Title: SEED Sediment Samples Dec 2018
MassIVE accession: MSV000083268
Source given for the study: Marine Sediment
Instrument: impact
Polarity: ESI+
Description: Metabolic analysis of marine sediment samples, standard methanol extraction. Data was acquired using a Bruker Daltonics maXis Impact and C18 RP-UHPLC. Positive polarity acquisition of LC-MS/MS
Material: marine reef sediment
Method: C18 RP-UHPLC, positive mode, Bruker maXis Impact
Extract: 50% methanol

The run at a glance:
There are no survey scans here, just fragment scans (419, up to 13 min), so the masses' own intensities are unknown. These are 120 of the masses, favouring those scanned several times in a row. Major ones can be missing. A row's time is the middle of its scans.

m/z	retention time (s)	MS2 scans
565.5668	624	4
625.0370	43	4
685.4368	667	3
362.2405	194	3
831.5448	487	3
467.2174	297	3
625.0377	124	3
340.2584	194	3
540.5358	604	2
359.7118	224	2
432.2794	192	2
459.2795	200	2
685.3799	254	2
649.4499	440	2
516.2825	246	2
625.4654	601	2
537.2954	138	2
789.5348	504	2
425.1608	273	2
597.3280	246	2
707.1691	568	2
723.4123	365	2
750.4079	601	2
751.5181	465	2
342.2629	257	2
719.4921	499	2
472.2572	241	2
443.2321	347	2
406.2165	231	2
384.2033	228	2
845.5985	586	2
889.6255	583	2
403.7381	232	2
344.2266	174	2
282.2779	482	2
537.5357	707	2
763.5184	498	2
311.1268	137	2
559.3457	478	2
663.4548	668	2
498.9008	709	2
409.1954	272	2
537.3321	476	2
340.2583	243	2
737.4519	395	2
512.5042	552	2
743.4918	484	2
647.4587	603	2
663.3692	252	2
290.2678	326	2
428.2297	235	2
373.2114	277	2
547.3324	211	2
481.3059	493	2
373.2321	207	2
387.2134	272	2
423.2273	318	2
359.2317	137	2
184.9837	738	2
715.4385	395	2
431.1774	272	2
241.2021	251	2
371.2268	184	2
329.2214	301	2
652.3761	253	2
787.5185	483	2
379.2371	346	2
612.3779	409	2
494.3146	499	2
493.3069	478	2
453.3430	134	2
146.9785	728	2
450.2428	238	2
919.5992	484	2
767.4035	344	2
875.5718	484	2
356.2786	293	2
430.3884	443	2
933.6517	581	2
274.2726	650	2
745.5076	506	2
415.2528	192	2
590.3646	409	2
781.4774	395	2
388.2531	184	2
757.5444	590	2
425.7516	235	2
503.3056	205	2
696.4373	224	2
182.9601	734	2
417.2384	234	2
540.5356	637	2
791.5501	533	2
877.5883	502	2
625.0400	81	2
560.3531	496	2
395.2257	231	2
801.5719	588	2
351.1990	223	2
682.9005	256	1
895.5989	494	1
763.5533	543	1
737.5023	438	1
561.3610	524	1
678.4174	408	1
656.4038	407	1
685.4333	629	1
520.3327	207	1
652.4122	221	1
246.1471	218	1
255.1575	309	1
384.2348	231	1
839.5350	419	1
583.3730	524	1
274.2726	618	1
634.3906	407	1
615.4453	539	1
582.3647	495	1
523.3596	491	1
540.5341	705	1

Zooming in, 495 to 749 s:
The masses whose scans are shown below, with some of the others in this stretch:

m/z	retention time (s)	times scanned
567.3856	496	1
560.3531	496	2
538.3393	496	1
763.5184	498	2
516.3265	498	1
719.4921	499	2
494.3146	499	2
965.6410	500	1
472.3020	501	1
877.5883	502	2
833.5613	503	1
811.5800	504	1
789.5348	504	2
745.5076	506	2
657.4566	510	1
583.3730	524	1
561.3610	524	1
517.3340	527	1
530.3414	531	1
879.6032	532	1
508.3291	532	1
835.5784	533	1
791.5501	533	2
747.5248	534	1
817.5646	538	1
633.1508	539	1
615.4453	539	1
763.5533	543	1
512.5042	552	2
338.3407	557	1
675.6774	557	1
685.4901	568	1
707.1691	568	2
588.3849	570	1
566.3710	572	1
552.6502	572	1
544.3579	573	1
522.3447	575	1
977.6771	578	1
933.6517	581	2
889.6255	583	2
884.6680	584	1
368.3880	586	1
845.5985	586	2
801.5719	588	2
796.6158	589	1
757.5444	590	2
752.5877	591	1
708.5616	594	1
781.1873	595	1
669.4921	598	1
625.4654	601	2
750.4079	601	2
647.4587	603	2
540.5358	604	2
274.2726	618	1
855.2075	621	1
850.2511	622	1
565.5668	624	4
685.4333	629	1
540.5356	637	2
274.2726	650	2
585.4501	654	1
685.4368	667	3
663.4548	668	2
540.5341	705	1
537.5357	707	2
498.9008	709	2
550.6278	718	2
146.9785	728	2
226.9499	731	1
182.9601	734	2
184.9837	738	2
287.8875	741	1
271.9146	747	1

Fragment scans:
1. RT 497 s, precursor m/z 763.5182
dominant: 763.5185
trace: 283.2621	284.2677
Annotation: Best ion formula, uncertain: C38H76NaO13+.

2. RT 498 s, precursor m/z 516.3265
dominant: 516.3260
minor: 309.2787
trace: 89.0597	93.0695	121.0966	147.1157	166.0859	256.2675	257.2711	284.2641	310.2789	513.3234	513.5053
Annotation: Small ions: 121.0966 C4H13N2O2+, 93.0695 C7H9+, 89.0597 C4H9O2+. No confident formula. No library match.

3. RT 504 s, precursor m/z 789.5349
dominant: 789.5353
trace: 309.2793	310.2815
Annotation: Composition C40H78NaO13+; not identified further. Another ion of the same compound would help confirm this.

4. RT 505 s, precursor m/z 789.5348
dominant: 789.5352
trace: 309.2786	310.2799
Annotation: Composition C40H78NaO13+; not identified further. Another ion of the same compound would help confirm this.

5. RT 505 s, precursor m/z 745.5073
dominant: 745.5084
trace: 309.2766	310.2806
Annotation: Composition C38H74NaO12+; not identified further. Another ion of the same compound would help confirm this.

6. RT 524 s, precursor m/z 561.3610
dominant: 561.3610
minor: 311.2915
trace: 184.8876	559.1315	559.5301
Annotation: [M+H]+ of C25H48N6O8; a weak lead is deferoxamine, CC(=O)N(O)CCCCCNC(=O)CCC(=O)N(O)CCCCCNC(=O)CCC(=O)N(O)CCCCCN or something close to it.

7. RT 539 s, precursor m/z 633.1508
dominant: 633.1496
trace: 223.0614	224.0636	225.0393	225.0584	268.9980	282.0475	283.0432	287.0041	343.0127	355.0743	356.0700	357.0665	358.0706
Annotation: Best ion formula, uncertain: C33H31Cl2N4O3S+. This scan alone may not settle the call.
Peak formulas, by exact mass: 633.1496 C33H31Cl2N4O3S+ (precursor) | 287.0041 C14H8ClN2OS+ | 283.0432 C10H17Cl2N2OS+ | 282.0475 C11H18Cl2NOS+ | 268.9980 C10H7Cl2N4O+ | 225.0584 C11H13O3S+ | 223.0614 C12H7N4O+
Chance of each structure for C33H30Cl2N4O3S [M+H]+: Cc1cc(C)c(C2C(C#N)=C(N)N(c3ccc(Cl)c([N+](=O)[O-])c3)C3=C2C(=O)CC(C)(C)C3)cc1CSc1ccc(Cl)cc1 (0.08) | Cc1cc(CSc2ccc(Cl)cc2)c(C)c(C2C(C#N)=C(N)N(c3cc([N+](=O)[O-])ccc3Cl)C3=C2C(=O)CC(C)(C)C3)c1 (0.04) | Cc1cc(C)c(C2C(C#N)=C(N)N(c3cc([N+](=O)[O-])ccc3Cl)C3=C2C(=O)CC(C)(C)C3)cc1CSc1ccc(Cl)cc1 (0.04) | Cc1cc(C)c(C2C(C#N)=C(N)N(c3ccc(Cl)cc3[N+](=O)[O-])C3=C2C(=O)CC(C)(C)C3)cc1CSc1ccc(Cl)cc1 (0.03) | Cc1cc(CSc2ccc(Cl)cc2)c(C)c(C2C(C#N)=C(N)N(c3ccc(Cl)c([N+](=O)[O-])c3)C3=C2C(=O)CC(C)(C)C3)c1 (0.03) | none of these (0.78)

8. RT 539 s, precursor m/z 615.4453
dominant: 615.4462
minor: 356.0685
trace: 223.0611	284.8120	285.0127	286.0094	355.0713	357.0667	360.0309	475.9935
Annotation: Reads as siloxane background ion.

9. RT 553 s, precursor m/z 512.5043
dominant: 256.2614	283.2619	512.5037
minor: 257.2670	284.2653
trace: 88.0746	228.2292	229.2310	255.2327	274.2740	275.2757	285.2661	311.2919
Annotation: Composition C32H66NO3+; not identified further. This scan alone may not settle the call.

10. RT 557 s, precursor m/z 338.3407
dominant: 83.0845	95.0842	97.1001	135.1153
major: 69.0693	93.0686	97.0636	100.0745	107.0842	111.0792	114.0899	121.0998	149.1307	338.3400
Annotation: Small ions: 69.0693 C5H9+. No confident formula. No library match.

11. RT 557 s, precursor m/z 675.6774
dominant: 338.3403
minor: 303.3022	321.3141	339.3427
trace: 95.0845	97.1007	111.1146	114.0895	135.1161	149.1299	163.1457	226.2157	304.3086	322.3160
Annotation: Tentatively the lipid FA 22:1 amide (C22H43NO, [2M+H]+). Another ion of the same compound would help confirm this.
Peak formulas, by exact mass: 338.3403 C22H44NO+ | 321.3141 C22H41O+ | 226.2157 C14H28NO+ | 135.1161 C10H15+ | 97.1007 C7H13+ | 95.0845 C7H11+

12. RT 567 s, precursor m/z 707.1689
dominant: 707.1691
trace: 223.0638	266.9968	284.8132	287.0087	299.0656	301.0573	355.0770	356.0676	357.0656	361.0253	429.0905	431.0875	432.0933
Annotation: Reads as siloxane background ion. This scan alone may not settle the call.

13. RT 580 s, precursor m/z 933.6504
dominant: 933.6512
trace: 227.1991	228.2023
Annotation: Best ion formula, uncertain: C48H94NaO15+.

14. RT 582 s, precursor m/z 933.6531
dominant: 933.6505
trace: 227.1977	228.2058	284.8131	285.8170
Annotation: Best ion formula, uncertain: C48H94NaO15+. Another ion of the same compound would help confirm this.

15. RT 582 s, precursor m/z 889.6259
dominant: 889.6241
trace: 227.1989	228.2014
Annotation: Best ion formula, uncertain: C46H90NaO14+. This scan alone may not settle the call.

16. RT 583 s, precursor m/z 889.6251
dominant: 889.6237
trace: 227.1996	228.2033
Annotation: Ion C46H90NaO14+, likely [M+Na]+ of C46H90O14; structure open.
Peak formulas, by exact mass: 889.6237 C46H90NaO14+ (precursor) | 227.1996 C14H27O2+
Chance of each structure for C46H90O14 [M+Na]+: CCCCCCCCCCCC(=O)OCCOCCOCCOCCOCCOCCOCCOCCOCCOCCOCCOC(=O)CCCCCCCCCCC (0.46) | none of these (0.54)

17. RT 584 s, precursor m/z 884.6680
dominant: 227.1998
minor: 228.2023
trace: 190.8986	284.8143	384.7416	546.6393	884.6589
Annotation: Comes out with scan 16, and the two masses fit one molecule, C46H90O14, as [M+Na]+ there and [M+NH4]+ here. So this ion is probably C46H94NO14+.
Peak formulas, by exact mass: 884.6589 C46H94NO14+ (precursor) | 227.1998 C14H27O2+

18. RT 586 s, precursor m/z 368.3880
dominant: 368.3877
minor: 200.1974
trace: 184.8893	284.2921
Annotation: Best ion formula, uncertain: C24H50NO+. This scan alone may not settle the call.

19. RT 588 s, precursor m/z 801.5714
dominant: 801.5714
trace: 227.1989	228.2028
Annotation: Composition C42H82NaO12+; not identified further. Another ion of the same compound would help confirm this.

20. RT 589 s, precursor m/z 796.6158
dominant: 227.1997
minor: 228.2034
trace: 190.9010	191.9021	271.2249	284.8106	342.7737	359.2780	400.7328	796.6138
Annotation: [M+NH4]+ of C42H82O12; probably CCCCCCCCCCCC(=O)OCCOCCOCCOCCOCCOCCOCCOCCOCCOC(=O)CCCCCCCCCCC or a near isomer. Class: Glycerolipids.
Peak formulas, by exact mass: 796.6138 C42H86NO12+ (precursor) | 227.1997 C14H27O2+

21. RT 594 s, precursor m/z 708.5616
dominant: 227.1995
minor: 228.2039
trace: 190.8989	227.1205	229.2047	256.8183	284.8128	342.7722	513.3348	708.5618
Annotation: Ion C38H78NO10+, likely [M+NH4]+ of C38H74O10; structure open. This scan alone may not settle the call.
Peak formulas, by exact mass: 708.5618 C38H78NO10+ (precursor) | 227.1995 C14H27O2+
Chance of each structure for C38H74O10 [M+NH4]+: CCCCCCCCCCCC(=O)OCCOCCOCCOCCOCCOCCOCCOC(=O)CCCCCCCCCCC (0.31) | none of these (0.69)

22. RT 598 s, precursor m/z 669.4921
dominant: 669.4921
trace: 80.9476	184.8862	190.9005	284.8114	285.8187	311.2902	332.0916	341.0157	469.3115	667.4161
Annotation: Best ion formula, uncertain: C36H70NaO9+. Another ion of the same compound would help confirm this.

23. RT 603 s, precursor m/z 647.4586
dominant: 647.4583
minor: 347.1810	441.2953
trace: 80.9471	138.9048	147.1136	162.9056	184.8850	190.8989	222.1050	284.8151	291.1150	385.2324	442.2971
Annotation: Composition C42H64O3P+; not identified further. This scan alone may not settle the call.

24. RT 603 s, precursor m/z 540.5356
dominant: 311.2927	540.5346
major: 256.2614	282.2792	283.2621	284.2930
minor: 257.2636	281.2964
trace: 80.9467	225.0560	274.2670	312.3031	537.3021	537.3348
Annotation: Composition C34H70NO3+; not identified further. This scan alone may not settle the call.

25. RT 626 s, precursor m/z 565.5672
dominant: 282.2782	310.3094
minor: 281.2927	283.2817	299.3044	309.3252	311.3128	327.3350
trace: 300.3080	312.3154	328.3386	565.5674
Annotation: [M+H]+ of C36H72N2O2; probably N-[2-(hexadecanoylamino)ethyl]octadecanamide, CCCCCCCCCCCCCCCCCC(=O)NCCNC(=O)CCCCCCCCCCCCCCC or a near isomer. Class: Fatty Acyls.
Peak formulas, by exact mass: 565.5674 C36H73N2O2+ (precursor) | 310.3094 C20H40NO+ | 309.3252 C20H41N2+ | 299.3044 C18H39N2O+ | 282.2782 C18H36NO+

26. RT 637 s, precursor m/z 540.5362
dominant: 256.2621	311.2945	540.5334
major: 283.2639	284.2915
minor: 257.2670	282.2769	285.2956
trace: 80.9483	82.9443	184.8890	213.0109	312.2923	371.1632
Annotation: Best ion formula, uncertain: C34H70NO3+. This scan alone may not settle the call.

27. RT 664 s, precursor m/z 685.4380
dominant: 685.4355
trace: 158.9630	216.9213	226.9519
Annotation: Best ion formula, uncertain: C42H63NaO4P+. Another ion of the same compound would help confirm this.

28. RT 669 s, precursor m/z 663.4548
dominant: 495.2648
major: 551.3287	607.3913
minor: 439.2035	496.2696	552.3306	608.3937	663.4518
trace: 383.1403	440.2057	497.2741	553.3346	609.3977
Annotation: [M+H]+ of Tris(2,4-di-tert-butylphenyl)phosphate (C42H63O4P); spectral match. c1(OP(=O)(Oc2ccc(C(C)(C)C)cc2C(C)(C)C)Oc2ccc(C(C)(C)C)cc2C(C)(C)C)ccc(C(C)(C)C)cc1C(C)(C)C. (Organic acids and derivatives / Organic phosphoric acids and derivatives).
Peak formulas, by exact mass: 663.4518 C42H64O4P+ (precursor) | 607.3913 C38H56O4P+ | 551.3287 C34H48O4P+ | 495.2648 C30H40O4P+ | 439.2035 C26H32O4P+ | 383.1403 C22H24O4P+

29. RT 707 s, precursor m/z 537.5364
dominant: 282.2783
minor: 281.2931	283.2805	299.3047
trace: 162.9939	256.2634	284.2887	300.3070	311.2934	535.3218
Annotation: [M+H]+ of C34H68N2O2; a weak lead is N-[2-(hexadecanoylamino)ethyl]hexadecanamide, CCCCCCCCCCCCCCCC(=O)NCCNC(=O)CCCCCCCCCCCCCCC or something close to it. Class: Fatty Acyls.
Peak formulas, by exact mass: 299.3047 C18H39N2O+ | 282.2783 C18H36NO+ | 256.2634 C16H34NO+

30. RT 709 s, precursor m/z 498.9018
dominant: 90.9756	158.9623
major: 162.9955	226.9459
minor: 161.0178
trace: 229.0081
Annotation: Reads as salt cluster ion.

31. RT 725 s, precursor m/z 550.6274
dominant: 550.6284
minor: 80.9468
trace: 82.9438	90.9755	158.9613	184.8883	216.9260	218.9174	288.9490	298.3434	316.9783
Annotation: Reads as inorganic or metal-containing ion.

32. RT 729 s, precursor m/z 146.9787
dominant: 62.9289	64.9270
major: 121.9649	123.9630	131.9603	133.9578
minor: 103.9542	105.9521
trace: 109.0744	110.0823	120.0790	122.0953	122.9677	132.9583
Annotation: Reads as inorganic or metal-containing ion.

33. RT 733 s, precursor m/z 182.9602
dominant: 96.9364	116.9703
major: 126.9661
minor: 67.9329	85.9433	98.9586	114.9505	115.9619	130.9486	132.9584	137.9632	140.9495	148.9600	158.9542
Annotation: Reads as inorganic or metal-containing ion.

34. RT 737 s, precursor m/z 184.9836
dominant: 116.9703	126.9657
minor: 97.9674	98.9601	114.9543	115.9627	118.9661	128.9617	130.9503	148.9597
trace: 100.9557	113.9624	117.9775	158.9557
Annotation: Reads as inorganic or metal-containing ion.

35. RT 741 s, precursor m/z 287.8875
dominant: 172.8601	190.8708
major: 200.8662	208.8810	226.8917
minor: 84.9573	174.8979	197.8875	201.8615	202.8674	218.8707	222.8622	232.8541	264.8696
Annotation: Reads as inorganic or metal-containing ion.

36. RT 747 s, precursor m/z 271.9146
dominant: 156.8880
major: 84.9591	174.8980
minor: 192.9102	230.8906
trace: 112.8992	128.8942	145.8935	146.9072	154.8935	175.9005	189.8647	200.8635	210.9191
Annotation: Reads as inorganic or metal-containing ion.

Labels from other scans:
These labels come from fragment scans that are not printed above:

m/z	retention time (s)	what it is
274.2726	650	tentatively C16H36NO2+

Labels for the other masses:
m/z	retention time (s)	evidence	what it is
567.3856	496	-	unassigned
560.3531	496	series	likely an ethoxylated polymer, one of a series 44.026 Da apart in neutral mass
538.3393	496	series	likely an ethoxylated polymer, one of a series 44.026 Da apart in neutral mass
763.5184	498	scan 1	tentatively C38H76NaO13+, in a PEG-type series, so probably a contaminant
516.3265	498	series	likely an ethoxylated polymer, one of a series 44.026 Da apart in neutral mass
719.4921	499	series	likely an ethoxylated polymer, one of a series 44.026 Da apart in neutral mass
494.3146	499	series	likely an ethoxylated polymer, one of a series 44.026 Da apart in neutral mass
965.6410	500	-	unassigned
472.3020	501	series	likely an ethoxylated polymer, one of a series 44.026 Da apart in neutral mass
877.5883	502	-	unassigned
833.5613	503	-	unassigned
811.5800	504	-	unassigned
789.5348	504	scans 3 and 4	probably C40H78NaO13+
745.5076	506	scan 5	probably C38H74NaO12+
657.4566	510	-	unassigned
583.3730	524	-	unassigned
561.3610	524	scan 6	tentatively deferoxamine or an isomer, C25H48N6O8 [M+H]+
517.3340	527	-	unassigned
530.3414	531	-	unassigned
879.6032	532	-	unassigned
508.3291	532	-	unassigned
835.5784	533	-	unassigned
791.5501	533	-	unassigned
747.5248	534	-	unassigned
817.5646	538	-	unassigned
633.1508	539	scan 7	tentatively C33H31Cl2N4O3S+
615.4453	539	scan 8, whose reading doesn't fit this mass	unassigned
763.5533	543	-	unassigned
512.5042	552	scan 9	probably C32H66NO3+
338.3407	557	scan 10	unassigned
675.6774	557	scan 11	tentatively FA 22:1 amide, C22H43NO [2M+H]+, usually a lab contaminant
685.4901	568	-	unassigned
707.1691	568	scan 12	probably a siloxane background ion
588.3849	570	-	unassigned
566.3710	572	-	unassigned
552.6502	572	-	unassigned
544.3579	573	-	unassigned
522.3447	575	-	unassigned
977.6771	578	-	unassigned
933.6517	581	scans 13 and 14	tentatively C48H94NaO15+
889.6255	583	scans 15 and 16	probably C46H90O14 [M+Na]+
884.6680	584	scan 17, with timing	probably [M+NH4]+ of the molecule that gives 889.6255 (C46H90O14)
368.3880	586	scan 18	tentatively C24H50NO+
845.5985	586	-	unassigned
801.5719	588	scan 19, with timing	probably [M+Na]+ of the molecule that gives 796.6158 (C42H82O12), usually a lab contaminant
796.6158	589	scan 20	likely CCCCCCCCCCCC(=O)OCCOCCOCCOCCOCCOCCOCCOCCOCCOC(=O)CCCCCCCCCCC or an isomer, C42H82O12 [M+NH4]+, usually a lab contaminant
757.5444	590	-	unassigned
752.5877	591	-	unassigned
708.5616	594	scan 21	probably C38H74O10 [M+NH4]+
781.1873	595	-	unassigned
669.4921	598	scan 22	tentatively C36H70NaO9+
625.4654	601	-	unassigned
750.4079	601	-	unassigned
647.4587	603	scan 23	probably C42H64O3P+
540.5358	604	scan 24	probably C34H70NO3+
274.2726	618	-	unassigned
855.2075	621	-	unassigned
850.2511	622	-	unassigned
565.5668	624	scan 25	likely N-[2-(hexadecanoylamino)ethyl]octadecanamide or an isomer, C36H72N2O2 [M+H]+, usually a lab contaminant
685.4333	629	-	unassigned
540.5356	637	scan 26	tentatively C34H70NO3+
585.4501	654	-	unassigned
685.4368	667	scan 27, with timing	probably [M+Na]+ of the molecule that gives 663.4548 (putatively Tris(2,4-di-tert-butylphenyl)phosphate), usually a lab contaminant
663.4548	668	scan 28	putatively Tris(2,4-di-tert-butylphenyl)phosphate, C42H63O4P [M+H]+, usually a lab contaminant
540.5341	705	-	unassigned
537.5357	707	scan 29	tentatively N-[2-(hexadecanoylamino)ethyl]hexadecanamide or an isomer, C34H68N2O2 [M+H]+, usually a lab contaminant
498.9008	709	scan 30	probably a salt cluster ion
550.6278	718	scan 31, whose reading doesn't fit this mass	unassigned
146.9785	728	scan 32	probably an inorganic or metal-containing ion
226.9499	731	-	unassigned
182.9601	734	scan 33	probably an inorganic or metal-containing ion
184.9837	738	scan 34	probably an inorganic or metal-containing ion
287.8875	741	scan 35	probably an inorganic or metal-containing ion
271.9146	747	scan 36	probably an inorganic or metal-containing ion

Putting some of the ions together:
- At 583 s, 2 masses probably come from one molecule, C46H90O14: 889.6255 [M+Na]+ and 884.6680 [M+NH4]+.
- At 589 s, 2 masses probably come from one molecule, likely CCCCCCCCCCCC(=O)OCCOCCOCCOCCOCCOCCOCCOCCOCCOC(=O)CCCCCCCCCCC or an isomer (C42H82O12), usually a lab contaminant: 796.6158 [M+NH4]+ and 801.5719 [M+Na]+.
- At 668 s, 2 masses probably come from one molecule, putatively Tris(2,4-di-tert-butylphenyl)phosphate (C42H63O4P), usually a lab contaminant: 663.4548 [M+H]+ and 685.4368 [M+Na]+.